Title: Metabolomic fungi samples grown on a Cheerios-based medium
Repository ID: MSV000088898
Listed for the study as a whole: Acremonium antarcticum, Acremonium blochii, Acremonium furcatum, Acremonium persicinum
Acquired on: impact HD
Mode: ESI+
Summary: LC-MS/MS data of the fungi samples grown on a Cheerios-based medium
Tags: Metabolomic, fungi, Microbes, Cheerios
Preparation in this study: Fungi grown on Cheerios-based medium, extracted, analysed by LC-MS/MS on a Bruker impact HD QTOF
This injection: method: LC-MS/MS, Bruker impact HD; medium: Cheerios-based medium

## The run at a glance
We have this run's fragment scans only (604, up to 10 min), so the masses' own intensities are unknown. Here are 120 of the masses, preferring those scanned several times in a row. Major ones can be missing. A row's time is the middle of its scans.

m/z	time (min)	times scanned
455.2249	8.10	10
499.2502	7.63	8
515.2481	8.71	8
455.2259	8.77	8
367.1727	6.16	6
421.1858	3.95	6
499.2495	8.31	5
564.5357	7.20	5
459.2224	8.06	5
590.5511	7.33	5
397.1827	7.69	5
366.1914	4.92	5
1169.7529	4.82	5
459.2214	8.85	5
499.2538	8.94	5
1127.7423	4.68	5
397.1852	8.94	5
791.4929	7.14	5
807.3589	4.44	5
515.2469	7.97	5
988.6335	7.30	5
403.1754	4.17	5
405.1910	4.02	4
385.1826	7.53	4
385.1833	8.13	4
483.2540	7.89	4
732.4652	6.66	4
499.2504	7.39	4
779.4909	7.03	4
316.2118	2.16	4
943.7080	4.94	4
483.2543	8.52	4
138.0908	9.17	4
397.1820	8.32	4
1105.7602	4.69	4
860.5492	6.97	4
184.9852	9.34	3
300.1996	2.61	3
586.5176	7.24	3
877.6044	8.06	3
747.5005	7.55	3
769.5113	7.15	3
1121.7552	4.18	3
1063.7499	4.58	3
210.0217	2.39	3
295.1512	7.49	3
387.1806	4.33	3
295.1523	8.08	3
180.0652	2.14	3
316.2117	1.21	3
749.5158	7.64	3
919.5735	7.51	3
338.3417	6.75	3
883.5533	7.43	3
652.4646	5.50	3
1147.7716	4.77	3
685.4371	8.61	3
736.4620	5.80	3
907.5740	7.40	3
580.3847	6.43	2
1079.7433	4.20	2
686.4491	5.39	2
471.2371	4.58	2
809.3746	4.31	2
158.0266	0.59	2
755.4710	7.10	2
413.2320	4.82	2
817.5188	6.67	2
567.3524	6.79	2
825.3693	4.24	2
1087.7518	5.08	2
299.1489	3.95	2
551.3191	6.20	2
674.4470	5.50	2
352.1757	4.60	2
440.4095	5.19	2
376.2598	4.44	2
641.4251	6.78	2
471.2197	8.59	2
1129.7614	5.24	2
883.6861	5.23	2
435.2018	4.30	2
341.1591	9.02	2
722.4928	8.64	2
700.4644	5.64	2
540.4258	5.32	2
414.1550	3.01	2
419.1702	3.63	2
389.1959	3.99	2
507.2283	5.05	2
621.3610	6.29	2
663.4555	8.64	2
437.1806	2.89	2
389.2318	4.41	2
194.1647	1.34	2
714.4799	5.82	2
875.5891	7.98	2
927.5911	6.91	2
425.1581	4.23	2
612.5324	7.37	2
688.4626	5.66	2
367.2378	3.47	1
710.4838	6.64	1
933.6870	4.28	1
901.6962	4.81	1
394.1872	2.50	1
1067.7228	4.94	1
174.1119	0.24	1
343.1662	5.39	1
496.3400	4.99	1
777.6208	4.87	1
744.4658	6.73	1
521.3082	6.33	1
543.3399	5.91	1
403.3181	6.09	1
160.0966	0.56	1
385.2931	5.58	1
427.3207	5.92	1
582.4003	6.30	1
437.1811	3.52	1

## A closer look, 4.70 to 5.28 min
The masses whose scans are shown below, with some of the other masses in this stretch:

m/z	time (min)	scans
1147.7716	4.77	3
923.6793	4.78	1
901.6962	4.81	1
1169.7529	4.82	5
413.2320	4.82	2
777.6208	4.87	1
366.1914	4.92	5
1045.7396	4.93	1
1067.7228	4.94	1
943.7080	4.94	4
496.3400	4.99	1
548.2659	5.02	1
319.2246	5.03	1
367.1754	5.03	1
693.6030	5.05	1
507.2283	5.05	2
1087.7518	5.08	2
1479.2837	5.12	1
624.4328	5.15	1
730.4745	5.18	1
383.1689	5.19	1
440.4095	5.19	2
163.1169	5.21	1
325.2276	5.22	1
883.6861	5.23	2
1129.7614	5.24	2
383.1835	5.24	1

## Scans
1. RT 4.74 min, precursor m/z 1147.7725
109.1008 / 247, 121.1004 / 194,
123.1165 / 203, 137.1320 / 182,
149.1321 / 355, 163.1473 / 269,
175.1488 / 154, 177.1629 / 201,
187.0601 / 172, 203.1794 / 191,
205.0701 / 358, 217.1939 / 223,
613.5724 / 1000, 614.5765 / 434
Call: Fragments with one fitting formula: 163.1473 C12H19+, 149.1321 C11H17+, 137.1320 C10H17+, 123.1165 C9H15+, 121.1004 C9H13+, 109.1008 C8H13+. No confident formula. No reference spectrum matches.

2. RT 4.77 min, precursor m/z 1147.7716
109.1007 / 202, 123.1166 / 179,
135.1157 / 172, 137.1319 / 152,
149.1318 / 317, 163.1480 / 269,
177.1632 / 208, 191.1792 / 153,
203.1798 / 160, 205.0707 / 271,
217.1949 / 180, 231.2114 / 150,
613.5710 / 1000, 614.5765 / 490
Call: Fragments with one fitting formula: 163.1480 C12H19+, 149.1318 C11H17+, 137.1319 C10H17+, 123.1166 C9H15+, 109.1007 C8H13+. No confident formula. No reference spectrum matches.

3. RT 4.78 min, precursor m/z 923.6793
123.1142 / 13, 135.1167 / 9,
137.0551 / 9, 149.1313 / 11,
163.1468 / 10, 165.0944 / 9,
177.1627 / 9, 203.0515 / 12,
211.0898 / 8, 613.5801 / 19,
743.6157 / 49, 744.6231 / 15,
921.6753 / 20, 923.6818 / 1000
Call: Tentatively CC(C)=CCCC(C)(O)CCCC(C)(O)CCCC(C)(O)CCCC(C)(O)CCCC(C)(O)CCCC(C)(O)CCCC(C)=CCCC(C)=CCOC1OC(CO)C(O)C(O)C1O or a related isomer (C51H96O12, [M+Na]+). This ion alone may not settle the call.
Fragment ions: 135.1167 = C10H15+ | 149.1313 = C11H17+ | 163.1468 = C12H19+ | 177.1627 = C13H21+ | 203.0515 = C6H12NaO6+ | 743.6157 = C45H84NaO6+ loss of C6H12O6

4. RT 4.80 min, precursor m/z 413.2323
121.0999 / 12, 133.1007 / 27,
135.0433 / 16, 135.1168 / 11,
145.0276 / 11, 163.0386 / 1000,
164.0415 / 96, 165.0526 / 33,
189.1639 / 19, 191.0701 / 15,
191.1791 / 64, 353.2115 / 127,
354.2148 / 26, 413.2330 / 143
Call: Tentatively Stachybotrysin B, CC(=O)OC1CCC2(C)C(CCC(C)C23Cc2c(O)cc(CO)c(C=O)c2O3)C1(C)C or a related isomer (C25H34O6, [M+H-H2O]+).
Fragment ions: 163.0386 = C9H7O3+ | 191.1791 = C14H23+ | 353.2115 = C23H29O3+ loss of C2H4O2 | 413.2330 = C25H33O5+ (precursor)
Ranked candidates for C25H34O6 [M+H-H2O]+: Stachybotrysin B, CC(=O)OC1CCC2(C)C(CCC(C)C23Cc2c(O)cc(CO)c(C=O)c2O3)C1(C)C: 0.06 | Myrothecisin C, CC(=O)OC1CC=C2C(CCC(C)C2(C)Cc2c(O)cc(CO)c(C=O)c2O)C1(C)C: 0.05 | not listed: 0.89

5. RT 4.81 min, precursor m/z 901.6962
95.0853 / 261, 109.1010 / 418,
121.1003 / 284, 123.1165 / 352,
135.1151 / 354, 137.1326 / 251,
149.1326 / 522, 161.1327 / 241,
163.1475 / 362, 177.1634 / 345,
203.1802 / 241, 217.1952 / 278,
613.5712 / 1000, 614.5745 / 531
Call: Comes out with scan 3, and the two masses fit one molecule, C51H96O12, as [M+Na]+ there and [M+H]+ here. Tentatively CC(C)=CCCC(C)(O)CCCC(C)(O)CCCC(C)(O)CCCC(C)(O)CCCC(C)(O)CCCC(C)(O)CCCC(C)=CCCC(C)=CCOC1OC(CO)C(O)C(O)C1O or a related isomer (C51H96O12, [M+H]+).
Fragment ions: 95.0853 = C7H11+ | 109.1010 = C8H13+ | 121.1003 = C9H13+ | 123.1165 = C9H15+ | 135.1151 = C10H15+ | 137.1326 = C10H17+ | 149.1326 = C11H17+ | 161.1327 = C12H17+ | 163.1475 = C12H19+ | 177.1634 = C13H21+ | 203.1802 = C15H23+ | 217.1952 = C16H25+ | 613.5712 = C38H77O5+

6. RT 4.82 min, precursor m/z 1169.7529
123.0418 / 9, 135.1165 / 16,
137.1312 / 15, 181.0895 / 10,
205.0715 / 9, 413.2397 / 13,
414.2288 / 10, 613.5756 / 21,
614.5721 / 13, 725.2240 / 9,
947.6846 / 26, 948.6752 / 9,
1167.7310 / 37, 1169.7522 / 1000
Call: Fragments with one fitting formula: 135.1165 C10H15+. No confident formula. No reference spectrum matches.

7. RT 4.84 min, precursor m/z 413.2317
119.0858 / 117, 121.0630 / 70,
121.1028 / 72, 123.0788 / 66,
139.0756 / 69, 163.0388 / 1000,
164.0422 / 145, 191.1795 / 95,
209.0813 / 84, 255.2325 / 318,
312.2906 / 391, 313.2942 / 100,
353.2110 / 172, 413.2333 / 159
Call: Best ion formula, uncertain: C25H33O5+. This scan alone may not settle the call.
Fragment ions: 119.0858 = C9H11+ | 121.0630 = C8H9O+ | 123.0788 = C8H11O+ | 139.0756 = C8H11O2+ | 163.0388 = C9H7O3+ | 191.1795 = C14H23+ | 209.0813 = C11H13O4+ | 353.2110 = C23H29O3+ loss of C2H4O2 | 413.2333 = C25H33O5+ (precursor)
Ranked candidates for C25H34O6 [M+H-H2O]+: Stachybotrysin B, CC(=O)OC1CCC2(C)C(CCC(C)C23Cc2c(O)cc(CO)c(C=O)c2O3)C1(C)C: 0.12 | not listed: 0.88

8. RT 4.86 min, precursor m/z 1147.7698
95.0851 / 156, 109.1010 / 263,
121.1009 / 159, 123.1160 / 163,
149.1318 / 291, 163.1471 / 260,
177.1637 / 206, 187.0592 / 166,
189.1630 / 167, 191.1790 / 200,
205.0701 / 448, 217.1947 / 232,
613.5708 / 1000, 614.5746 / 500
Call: Fragments with one fitting formula: 149.1318 C11H17+, 121.1009 C9H13+, 109.1010 C8H13+, 95.0851 C7H11+. No confident formula. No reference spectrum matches.

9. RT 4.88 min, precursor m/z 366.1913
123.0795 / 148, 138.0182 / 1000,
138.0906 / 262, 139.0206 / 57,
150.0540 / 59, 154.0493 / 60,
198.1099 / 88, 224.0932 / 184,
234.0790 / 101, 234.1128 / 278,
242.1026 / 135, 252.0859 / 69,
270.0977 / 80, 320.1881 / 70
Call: Best ion formula, uncertain: C19H28NO6+.
Fragment ions: 123.0795 = C8H11O+ | 138.0182 = C6H4NO3+ | 138.0906 = C8H12NO+ | 150.0540 = C8H8NO2+ | 154.0493 = C7H8NO3+ | 234.1128 = C13H16NO3+ loss of C6H12O3 | 242.1026 = C11H16NO5+ loss of C8H12O | 252.0859 = C12H14NO5+ loss of C7H14O | 270.0977 = C12H16NO6+ loss of C7H12
Ranked candidates for C19H27NO6 [M+H]+: Harzianic acid, CCCC=CC=CC(O)=C1C(=O)C(CC(O)(C(=O)O)C(C)C)N(C)C1=O: 0.32 | CCCC=CC=CC(O)=C1C(=O)NC(CC(O)(C(=O)O)C(C)CC)C1=O (in silico): 0.06 | not listed: 0.62

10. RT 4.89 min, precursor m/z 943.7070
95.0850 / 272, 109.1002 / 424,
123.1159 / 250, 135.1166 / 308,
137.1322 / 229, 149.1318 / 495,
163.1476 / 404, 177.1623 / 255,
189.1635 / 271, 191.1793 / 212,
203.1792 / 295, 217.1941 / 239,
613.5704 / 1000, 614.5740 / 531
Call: Fragments with one fitting formula: 163.1476 C12H19+, 149.1318 C11H17+, 137.1322 C10H17+, 135.1166 C10H15+, 95.0850 C7H11+. No confident formula. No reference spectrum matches.

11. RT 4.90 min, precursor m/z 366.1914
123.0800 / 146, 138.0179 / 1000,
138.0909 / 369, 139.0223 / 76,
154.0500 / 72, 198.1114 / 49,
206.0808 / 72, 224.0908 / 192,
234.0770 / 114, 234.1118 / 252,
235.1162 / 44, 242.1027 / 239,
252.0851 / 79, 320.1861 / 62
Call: C19H28NO6+; most likely C19H27NO6 as [M+H]+. No structure assigned.
Fragment ions: 123.0800 = C8H11O+ | 138.0179 = C6H4NO3+ | 138.0909 = C8H12NO+ | 154.0500 = C7H8NO3+ | 198.1114 = C10H16NO3+ loss of C9H12O3 | 206.0808 = C11H12NO3+ loss of C8H16O3 | 224.0908 = C11H14NO4+ loss of C8H14O2 | 234.0770 = C12H12NO4+ loss of C7H16O2 | 234.1118 = C13H16NO3+ loss of C6H12O3 | 242.1027 = C11H16NO5+ loss of C8H12O | 252.0851 = C12H14NO5+ loss of C7H14O | 320.1861 = C18H26NO4+ loss of CH2O2
Ranked candidates for C19H27NO6 [M+H]+: Harzianic acid, CCCC=CC=CC(O)=C1C(=O)C(CC(O)(C(=O)O)C(C)C)N(C)C1=O: 0.45 | not listed: 0.55

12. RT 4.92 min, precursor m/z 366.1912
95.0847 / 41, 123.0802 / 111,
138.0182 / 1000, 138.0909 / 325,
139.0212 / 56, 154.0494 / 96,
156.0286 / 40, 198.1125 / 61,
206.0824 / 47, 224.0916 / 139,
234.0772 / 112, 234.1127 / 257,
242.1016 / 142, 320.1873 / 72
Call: C19H28NO6+; most likely C19H27NO6 as [M+H]+. No structure assigned.
Fragment ions: 95.0847 = C7H11+ | 123.0802 = C8H11O+ | 138.0182 = C6H4NO3+ | 138.0909 = C8H12NO+ | 154.0494 = C7H8NO3+ | 198.1125 = C10H16NO3+ loss of C9H12O3 | 224.0916 = C11H14NO4+ loss of C8H14O2 | 234.1127 = C13H16NO3+ loss of C6H12O3 | 242.1016 = C11H16NO5+ loss of C8H12O
Ranked candidates for C19H27NO6 [M+H]+: Harzianic acid, CCCC=CC=CC(O)=C1C(=O)C(CC(O)(C(=O)O)C(C)C)N(C)C1=O: 0.45 | not listed: 0.55

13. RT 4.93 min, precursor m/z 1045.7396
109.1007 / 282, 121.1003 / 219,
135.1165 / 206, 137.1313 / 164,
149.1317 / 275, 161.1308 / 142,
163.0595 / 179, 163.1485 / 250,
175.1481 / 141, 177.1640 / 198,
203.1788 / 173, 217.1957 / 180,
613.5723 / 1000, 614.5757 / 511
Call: C57H105O16+; most likely C57H104O16 as [M+H]+. No structure assigned.
Fragment ions: 109.1007 = C8H13+ | 121.1003 = C9H13+ | 135.1165 = C10H15+ | 137.1313 = C10H17+ | 149.1317 = C11H17+ | 161.1308 = C12H17+ | 163.0595 = C6H11O5+ | 163.1485 = C12H19+ | 175.1481 = C13H19+ | 177.1640 = C13H21+ | 203.1788 = C15H23+ | 217.1957 = C16H25+ | 613.5723 = C38H77O5+
Ranked candidates for C57H104O16 [M+H]+: CC(C)=CCCC(C)(O)CCCC(C)(O)CCCC(C)(CCCC(C)(O)CCCC(C)(O)CCCC(C)=CCCC(C)=CCCC(C)=CCOC1OC(CO)C(O)C(O)C1O)OC1OC(CO)C(O)C(O)C1O (in silico): 0.11 | CC(C)=CCCC(C)(CCCC(C)(O)CCCC(C)(O)CCCC(C)(O)CCCC(C)(O)CCCC(C)=CCCC(C)=CCCC(C)=CCOC1OC(CO)C(O)C(O)C1O)OC1OC(CO)C(O)C(O)C1O (in silico): 0.04 | CC(C)=CCCC(C)(O)CCCC(C)(O)CCCC(C)(O)CCCC(C)(O)CCCC(C)(O)CCCC(C)=CCCC(C)=CCCC(C)=CCOC1OC(COC2OC(CO)C(O)C(O)C2O)C(O)C(O)C1O (in silico): 0.03 | not listed: 0.82

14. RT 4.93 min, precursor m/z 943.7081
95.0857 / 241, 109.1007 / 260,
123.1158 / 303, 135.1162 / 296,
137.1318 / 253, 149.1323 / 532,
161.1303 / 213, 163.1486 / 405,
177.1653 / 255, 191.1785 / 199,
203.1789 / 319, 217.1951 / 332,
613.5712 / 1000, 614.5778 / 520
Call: Fragments with one fitting formula: 163.1486 C12H19+, 149.1323 C11H17+, 137.1318 C10H17+, 135.1162 C10H15+, 109.1007 C8H13+, 95.0857 C7H11+. No confident formula. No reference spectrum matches.

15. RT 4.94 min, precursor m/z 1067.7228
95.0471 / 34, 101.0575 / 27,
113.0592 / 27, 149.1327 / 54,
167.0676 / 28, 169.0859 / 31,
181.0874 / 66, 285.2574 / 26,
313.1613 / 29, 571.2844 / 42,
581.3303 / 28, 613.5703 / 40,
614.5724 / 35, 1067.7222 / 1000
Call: Appears at about the same time as scan 13, and together they fit one molecule, C57H104O16, as [M+H]+ there and [M+Na]+ here. The ion is then C57H104NaO16+.
Fragment ions: 95.0471 = C4H8NaO+ | 113.0592 = C6H9O2+ | 149.1327 = C11H17+ | 167.0676 = C7H12NaO3+ | 169.0859 = C9H13O3+ | 285.2574 = C21H33+ | 1067.7222 = C57H104NaO16+ (precursor)

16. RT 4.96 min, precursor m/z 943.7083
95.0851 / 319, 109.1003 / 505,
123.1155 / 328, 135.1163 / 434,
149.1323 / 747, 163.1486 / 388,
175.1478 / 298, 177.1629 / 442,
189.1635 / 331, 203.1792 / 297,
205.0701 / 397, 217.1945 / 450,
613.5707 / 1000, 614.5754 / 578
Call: Fragments with one fitting formula: 163.1486 C12H19+, 149.1323 C11H17+, 135.1163 C10H15+, 95.0851 C7H11+. No confident formula. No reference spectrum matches.

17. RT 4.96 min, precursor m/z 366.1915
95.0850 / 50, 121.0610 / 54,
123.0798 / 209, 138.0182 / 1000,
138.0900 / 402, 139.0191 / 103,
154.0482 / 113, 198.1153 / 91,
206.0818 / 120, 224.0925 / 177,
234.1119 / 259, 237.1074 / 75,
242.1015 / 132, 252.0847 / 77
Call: Best ion formula, uncertain: C19H28NO6+.
Fragment ions: 95.0850 = C7H11+ | 123.0798 = C8H11O+ | 138.0182 = C6H4NO3+ | 138.0900 = C8H12NO+ | 154.0482 = C7H8NO3+ | 206.0818 = C11H12NO3+ loss of C8H16O3 | 224.0925 = C11H14NO4+ loss of C8H14O2 | 234.1119 = C13H16NO3+ loss of C6H12O3 | 242.1015 = C11H16NO5+ loss of C8H12O | 252.0847 = C12H14NO5+ loss of C7H14O
Ranked candidates for C19H27NO6 [M+H]+: Harzianic acid, CCCC=CC=CC(O)=C1C(=O)C(CC(O)(C(=O)O)C(C)C)N(C)C1=O: 0.32 | CCCC=CC=CC(O)=C1C(=O)NC(CC(O)(C(=O)O)C(C)CC)C1=O (in silico): 0.06 | not listed: 0.62

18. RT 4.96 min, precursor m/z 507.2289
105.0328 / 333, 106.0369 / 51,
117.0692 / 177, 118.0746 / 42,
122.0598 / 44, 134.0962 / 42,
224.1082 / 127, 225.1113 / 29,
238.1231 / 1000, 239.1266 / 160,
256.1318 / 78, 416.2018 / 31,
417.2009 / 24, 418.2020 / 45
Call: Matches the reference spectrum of Asperphenamate. Formula C32H30N2O4, ion [M+H]+, structure c1ccccc1C(=O)NC(Cc1ccccc1)C(=O)OCC(Cc1ccccc1)NC(=O)c1ccccc1.
Fragment ions: 105.0328 = C7H5O+ benzoyl | 117.0692 = C9H9+ | 122.0598 = C7H8NO+ | 134.0962 = C9H12N+ | 238.1231 = C16H16NO+ | 256.1318 = C16H18NO2+

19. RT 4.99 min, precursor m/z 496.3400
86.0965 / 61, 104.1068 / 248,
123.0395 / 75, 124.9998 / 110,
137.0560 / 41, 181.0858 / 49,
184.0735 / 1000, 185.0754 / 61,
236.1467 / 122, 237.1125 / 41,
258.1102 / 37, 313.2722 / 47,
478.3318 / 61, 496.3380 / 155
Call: Level 3: LPC 16:0 | C24H50NO7P | [M+H]+.
Fragment ions: 86.0965 = C5H12N+ | 104.1068 = C5H14NO+ | 124.9998 = C2H6O4P+ | 181.0858 = C10H13O3+ | 237.1125 = C13H17O4+ | 313.2722 = C19H37O3+ loss of C5H14NO4P | 496.3380 = C24H51NO7P+ (precursor)

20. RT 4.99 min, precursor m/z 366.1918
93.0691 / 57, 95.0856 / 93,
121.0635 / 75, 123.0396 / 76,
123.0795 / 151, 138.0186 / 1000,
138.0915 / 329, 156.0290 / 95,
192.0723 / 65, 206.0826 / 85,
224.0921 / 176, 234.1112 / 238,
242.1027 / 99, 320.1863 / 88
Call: Best ion formula, uncertain: C19H28NO6+.
Fragment ions: 93.0691 = C7H9+ | 95.0856 = C7H11+ | 121.0635 = C8H9O+ | 123.0795 = C8H11O+ | 138.0186 = C6H4NO3+ | 138.0915 = C8H12NO+ | 156.0290 = C6H6NO4+ | 224.0921 = C11H14NO4+ loss of C8H14O2 | 234.1112 = C13H16NO3+ loss of C6H12O3 | 242.1027 = C11H16NO5+ loss of C8H12O | 320.1863 = C18H26NO4+ loss of CH2O2
Ranked candidates for C19H27NO6 [M+H]+: Harzianic acid, CCCC=CC=CC(O)=C1C(=O)C(CC(O)(C(=O)O)C(C)C)N(C)C1=O: 0.32 | CCCC=CC=CC(O)=C1C(=O)NC(CC(O)(C(=O)O)C(C)CC)C1=O (in silico): 0.06 | not listed: 0.62

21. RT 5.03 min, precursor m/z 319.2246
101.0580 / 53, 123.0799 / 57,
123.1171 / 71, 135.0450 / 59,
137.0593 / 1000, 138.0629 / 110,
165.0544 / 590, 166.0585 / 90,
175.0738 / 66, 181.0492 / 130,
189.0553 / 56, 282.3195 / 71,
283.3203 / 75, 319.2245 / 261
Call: Best ion formula, uncertain: C20H31O3+.
Fragment ions: 101.0580 = C5H9O2+ | 123.0799 = C8H11O+ loss of C12H20O2 | 123.1171 = C9H15+ loss of C11H16O3 | 165.0544 = C9H9O3+ loss of C11H22 | 175.0738 = C11H11O2+ loss of C9H20O | 319.2245 = C20H31O3+ (precursor)

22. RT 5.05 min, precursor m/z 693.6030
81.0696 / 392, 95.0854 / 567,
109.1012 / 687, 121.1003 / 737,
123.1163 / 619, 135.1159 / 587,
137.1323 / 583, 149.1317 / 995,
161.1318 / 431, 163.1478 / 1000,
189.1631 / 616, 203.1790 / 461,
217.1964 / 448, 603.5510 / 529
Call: Candidate ion formulas, none certain: C43H81O6+, score 0.60. The first would be C43H80O6 as [M+H]+. Assuming C43H81O6+: assigned ions: 203.1790 C15H23+, 189.1631 C14H21+, 163.1478 C12H19+, 161.1318 C12H17+, 149.1317 C11H17+, 137.1323 C10H17+, 135.1159 C10H15+, 123.1163 C9H15+, 121.1003 C9H13+, 109.1012 C8H13+, 95.0854 C7H11+, 81.0696 C6H9+. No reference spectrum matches.

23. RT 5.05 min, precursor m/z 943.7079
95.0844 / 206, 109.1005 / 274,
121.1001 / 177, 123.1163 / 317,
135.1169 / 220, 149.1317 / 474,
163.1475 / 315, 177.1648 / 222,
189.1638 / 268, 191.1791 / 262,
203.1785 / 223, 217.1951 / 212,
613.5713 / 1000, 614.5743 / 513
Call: Fragments with one fitting formula: 163.1475 C12H19+, 149.1317 C11H17+, 135.1169 C10H15+, 123.1163 C9H15+, 109.1005 C8H13+. No confident formula. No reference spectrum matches.

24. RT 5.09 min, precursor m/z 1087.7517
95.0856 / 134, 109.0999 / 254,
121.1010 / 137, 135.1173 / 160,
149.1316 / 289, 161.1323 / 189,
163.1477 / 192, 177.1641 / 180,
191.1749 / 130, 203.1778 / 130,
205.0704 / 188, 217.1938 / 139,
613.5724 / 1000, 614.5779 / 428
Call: Fragments with one fitting formula: 163.1477 C12H19+, 161.1323 C12H17+, 149.1316 C11H17+, 135.1173 C10H15+, 121.1010 C9H13+, 95.0856 C7H11+. No confident formula. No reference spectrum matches.

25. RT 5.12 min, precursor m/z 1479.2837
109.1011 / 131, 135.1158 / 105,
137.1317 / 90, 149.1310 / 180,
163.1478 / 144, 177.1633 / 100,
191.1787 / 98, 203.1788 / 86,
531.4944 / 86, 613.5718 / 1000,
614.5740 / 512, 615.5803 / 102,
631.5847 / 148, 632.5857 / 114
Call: Fragments with one fitting formula: 163.1478 C12H19+, 137.1317 C10H17+, 109.1011 C8H13+. No confident formula. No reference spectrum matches.

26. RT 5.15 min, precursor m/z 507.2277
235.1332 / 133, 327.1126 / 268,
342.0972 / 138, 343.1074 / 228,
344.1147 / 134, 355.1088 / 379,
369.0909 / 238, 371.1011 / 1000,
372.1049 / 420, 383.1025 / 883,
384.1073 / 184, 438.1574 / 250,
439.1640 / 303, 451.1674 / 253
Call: Best ion formula, uncertain: C32H31N2O4+.
Fragment ions: 235.1332 = C14H19O3+ | 327.1126 = C21H15N2O2+ loss of C11H16O2 | 343.1074 = C21H15N2O3+ loss of C11H16O | 355.1088 = C22H15N2O3+ loss of C10H16O | 371.1011 = C22H15N2O4+ loss of C10H16 | 383.1025 = C23H15N2O4+ loss of C9H16 | 439.1640 = C27H23N2O4+ loss of C5H8 | 451.1674 = C28H23N2O4+ loss of C4H8
Ranked candidates for C32H30N2O4 [M+H]+: Asterriquinone, C=CC(C)(C)n1cc(C2=C(O)C(=O)C(c3cn(C(C)(C)C=C)c4ccccc34)=C(O)C2=O)c2ccccc21: 0.11 | Demethylasterriquinone B1, C=CC(C)(C)c1[nH]c2ccccc2c1C1=C(O)C(=O)C(c2c[nH]c3c(CC=C(C)C)cccc23)=C(O)C1=O: 0.07 | C=CC(C)(C)n1cc(C2=C(O)C(=O)C(c3cc4ccccc4n3C(C)(C)C=C)=C(O)C2=O)c2ccccc21: 0.04 | isoARQ, C=CC(C)(C)n1cc(C2=C(O)C(=O)C(c3c(CC=C(C)C)[nH]c4ccccc34)=C(O)C2=O)c2ccccc21: 0.03 | not listed: 0.75

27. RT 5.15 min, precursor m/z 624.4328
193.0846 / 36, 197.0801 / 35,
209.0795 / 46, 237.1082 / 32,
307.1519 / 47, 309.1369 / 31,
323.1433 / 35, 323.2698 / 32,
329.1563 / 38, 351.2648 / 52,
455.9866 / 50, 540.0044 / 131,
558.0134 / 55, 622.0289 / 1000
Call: Ion formula C32H58N5O7+; adduct and structure open. This scan alone may not settle the call. Some main peaks are unassigned, so the spectrum may be mixed.

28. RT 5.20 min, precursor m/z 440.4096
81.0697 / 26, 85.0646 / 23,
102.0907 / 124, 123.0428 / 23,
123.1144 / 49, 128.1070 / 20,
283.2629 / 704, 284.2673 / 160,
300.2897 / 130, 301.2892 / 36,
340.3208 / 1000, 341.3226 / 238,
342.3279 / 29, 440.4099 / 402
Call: C27H54NO3+; most likely C27H53NO3 as [M+H]+. No structure assigned.
Fragment ions: 102.0907 = C5H12NO+ | 283.2629 = C18H35O2+ loss of C9H19NO | 300.2897 = C18H38NO2+ loss of C9H16O | 340.3208 = C21H42NO2+ loss of C6H12O | 440.4099 = C27H54NO3+ (precursor)
Ranked candidates for C27H53NO3 [M+H]+: CCCCCCCCCCCCCCCC(=O)OCCN1C(C)(C)CC(O)CC1(C)C (in silico): 0.21 | not listed: 0.79

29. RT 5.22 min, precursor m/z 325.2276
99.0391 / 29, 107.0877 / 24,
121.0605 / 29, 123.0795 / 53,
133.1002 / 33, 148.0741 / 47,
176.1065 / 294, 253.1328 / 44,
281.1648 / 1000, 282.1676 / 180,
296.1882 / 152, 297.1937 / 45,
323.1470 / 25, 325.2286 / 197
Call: Ion formula C21H29N2O+; adduct and structure open.
Fragment ions: 123.0795 = C8H11O+ | 148.0741 = C9H10NO+ loss of C12H19N | 176.1065 = C11H14NO+ loss of C10H15N | 253.1328 = C16H17N2O+ loss of C5H12 | 281.1648 = C18H21N2O+ loss of C3H8 | 325.2286 = C21H29N2O+ (precursor)

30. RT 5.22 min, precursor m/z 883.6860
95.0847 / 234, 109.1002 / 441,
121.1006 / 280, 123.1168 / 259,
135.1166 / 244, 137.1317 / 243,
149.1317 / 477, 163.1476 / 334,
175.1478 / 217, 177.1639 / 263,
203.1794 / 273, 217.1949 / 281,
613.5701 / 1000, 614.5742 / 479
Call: C51H95O11+; most likely C51H94O11 as [M+H]+. No structure assigned.
Fragment ions: 95.0847 = C7H11+ | 109.1002 = C8H13+ | 121.1006 = C9H13+ | 123.1168 = C9H15+ | 135.1166 = C10H15+ | 137.1317 = C10H17+ | 149.1317 = C11H17+ | 163.1476 = C12H19+ | 175.1478 = C13H19+ | 177.1639 = C13H21+ | 203.1794 = C15H23+ | 217.1949 = C16H25+ | 613.5701 = C38H77O5+

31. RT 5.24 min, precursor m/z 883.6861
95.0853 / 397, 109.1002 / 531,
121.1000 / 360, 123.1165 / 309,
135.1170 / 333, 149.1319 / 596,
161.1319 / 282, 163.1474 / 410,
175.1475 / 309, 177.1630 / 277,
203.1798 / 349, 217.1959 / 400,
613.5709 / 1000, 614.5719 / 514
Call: C51H95O11+; most likely C51H94O11 as [M+H]+. No structure assigned. Class: Prenol lipids.
Fragment ions: 95.0853 = C7H11+ | 109.1002 = C8H13+ | 121.1000 = C9H13+ | 123.1165 = C9H15+ | 135.1170 = C10H15+ | 149.1319 = C11H17+ | 161.1319 = C12H17+ | 163.1474 = C12H19+ | 175.1475 = C13H19+ | 177.1630 = C13H21+ | 203.1798 = C15H23+ | 217.1959 = C16H25+ | 613.5709 = C38H77O5+

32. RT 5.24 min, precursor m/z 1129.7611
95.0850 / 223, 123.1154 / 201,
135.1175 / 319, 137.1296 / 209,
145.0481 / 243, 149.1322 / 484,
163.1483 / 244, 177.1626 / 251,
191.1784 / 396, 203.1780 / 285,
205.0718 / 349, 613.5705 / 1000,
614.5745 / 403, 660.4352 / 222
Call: Fragments with one fitting formula: 163.1483 C12H19+, 149.1322 C11H17+, 135.1175 C10H15+, 95.0850 C7H11+. No confident formula. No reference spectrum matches.

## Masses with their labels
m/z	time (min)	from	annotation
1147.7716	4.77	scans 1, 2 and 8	unlabelled
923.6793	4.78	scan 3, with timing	probably [M+Na]+ of the molecule that gives 901.6962 (C51H96O12)
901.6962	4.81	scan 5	tentatively CC(C)=CCCC(C)(O)CCCC(C)(O)CCCC(C)(O)CCCC(C)(O)CCCC(C)(O)CCCC(C)(O)CCCC(C)=CCCC(C)=CCOC1OC(CO)C(O)C(O)C1O or an isomer, C51H96O12 [M+H]+
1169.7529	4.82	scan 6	unlabelled
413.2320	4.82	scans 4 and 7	tentatively Stachybotrysin B or an isomer, C25H34O6 [M+H-H2O]+
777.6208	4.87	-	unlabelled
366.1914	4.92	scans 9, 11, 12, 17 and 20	probably C19H27NO6 [M+H]+
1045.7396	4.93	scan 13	probably C57H104O16 [M+H]+
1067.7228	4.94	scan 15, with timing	probably [M+Na]+ of the molecule that gives 1045.7396 (C57H104O16)
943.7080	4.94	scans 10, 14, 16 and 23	unlabelled
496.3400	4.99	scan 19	LPC 16:0, C24H50NO7P [M+H]+
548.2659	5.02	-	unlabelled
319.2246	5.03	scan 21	tentatively C20H31O3+
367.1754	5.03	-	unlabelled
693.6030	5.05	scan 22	unlabelled
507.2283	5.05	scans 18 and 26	putatively Asperphenamate, C32H30N2O4 [M+H]+
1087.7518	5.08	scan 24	unlabelled
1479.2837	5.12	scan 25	unlabelled
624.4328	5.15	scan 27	probably C32H58N5O7+ (the spectrum may be mixed)
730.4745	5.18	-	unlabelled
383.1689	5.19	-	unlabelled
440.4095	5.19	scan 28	probably C27H53NO3 [M+H]+
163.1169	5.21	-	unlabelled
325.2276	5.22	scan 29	C21H29N2O+
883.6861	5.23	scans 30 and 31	probably C51H94O11 [M+H]+
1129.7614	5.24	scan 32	unlabelled
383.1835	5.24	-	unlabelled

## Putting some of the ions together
- At 4.81 min, 2 masses probably come from one molecule, tentatively CC(C)=CCCC(C)(O)CCCC(C)(O)CCCC(C)(O)CCCC(C)(O)CCCC(C)(O)CCCC(C)(O)CCCC(C)=CCCC(C)=CCOC1OC(CO)C(O)C(O)C1O or an isomer (C51H96O12): 901.6962 [M+H]+ and 923.6793 [M+Na]+.
- At 4.93 min, 2 masses probably come from one molecule, C57H104O16: 1045.7396 [M+H]+ and 1067.7228 [M+Na]+.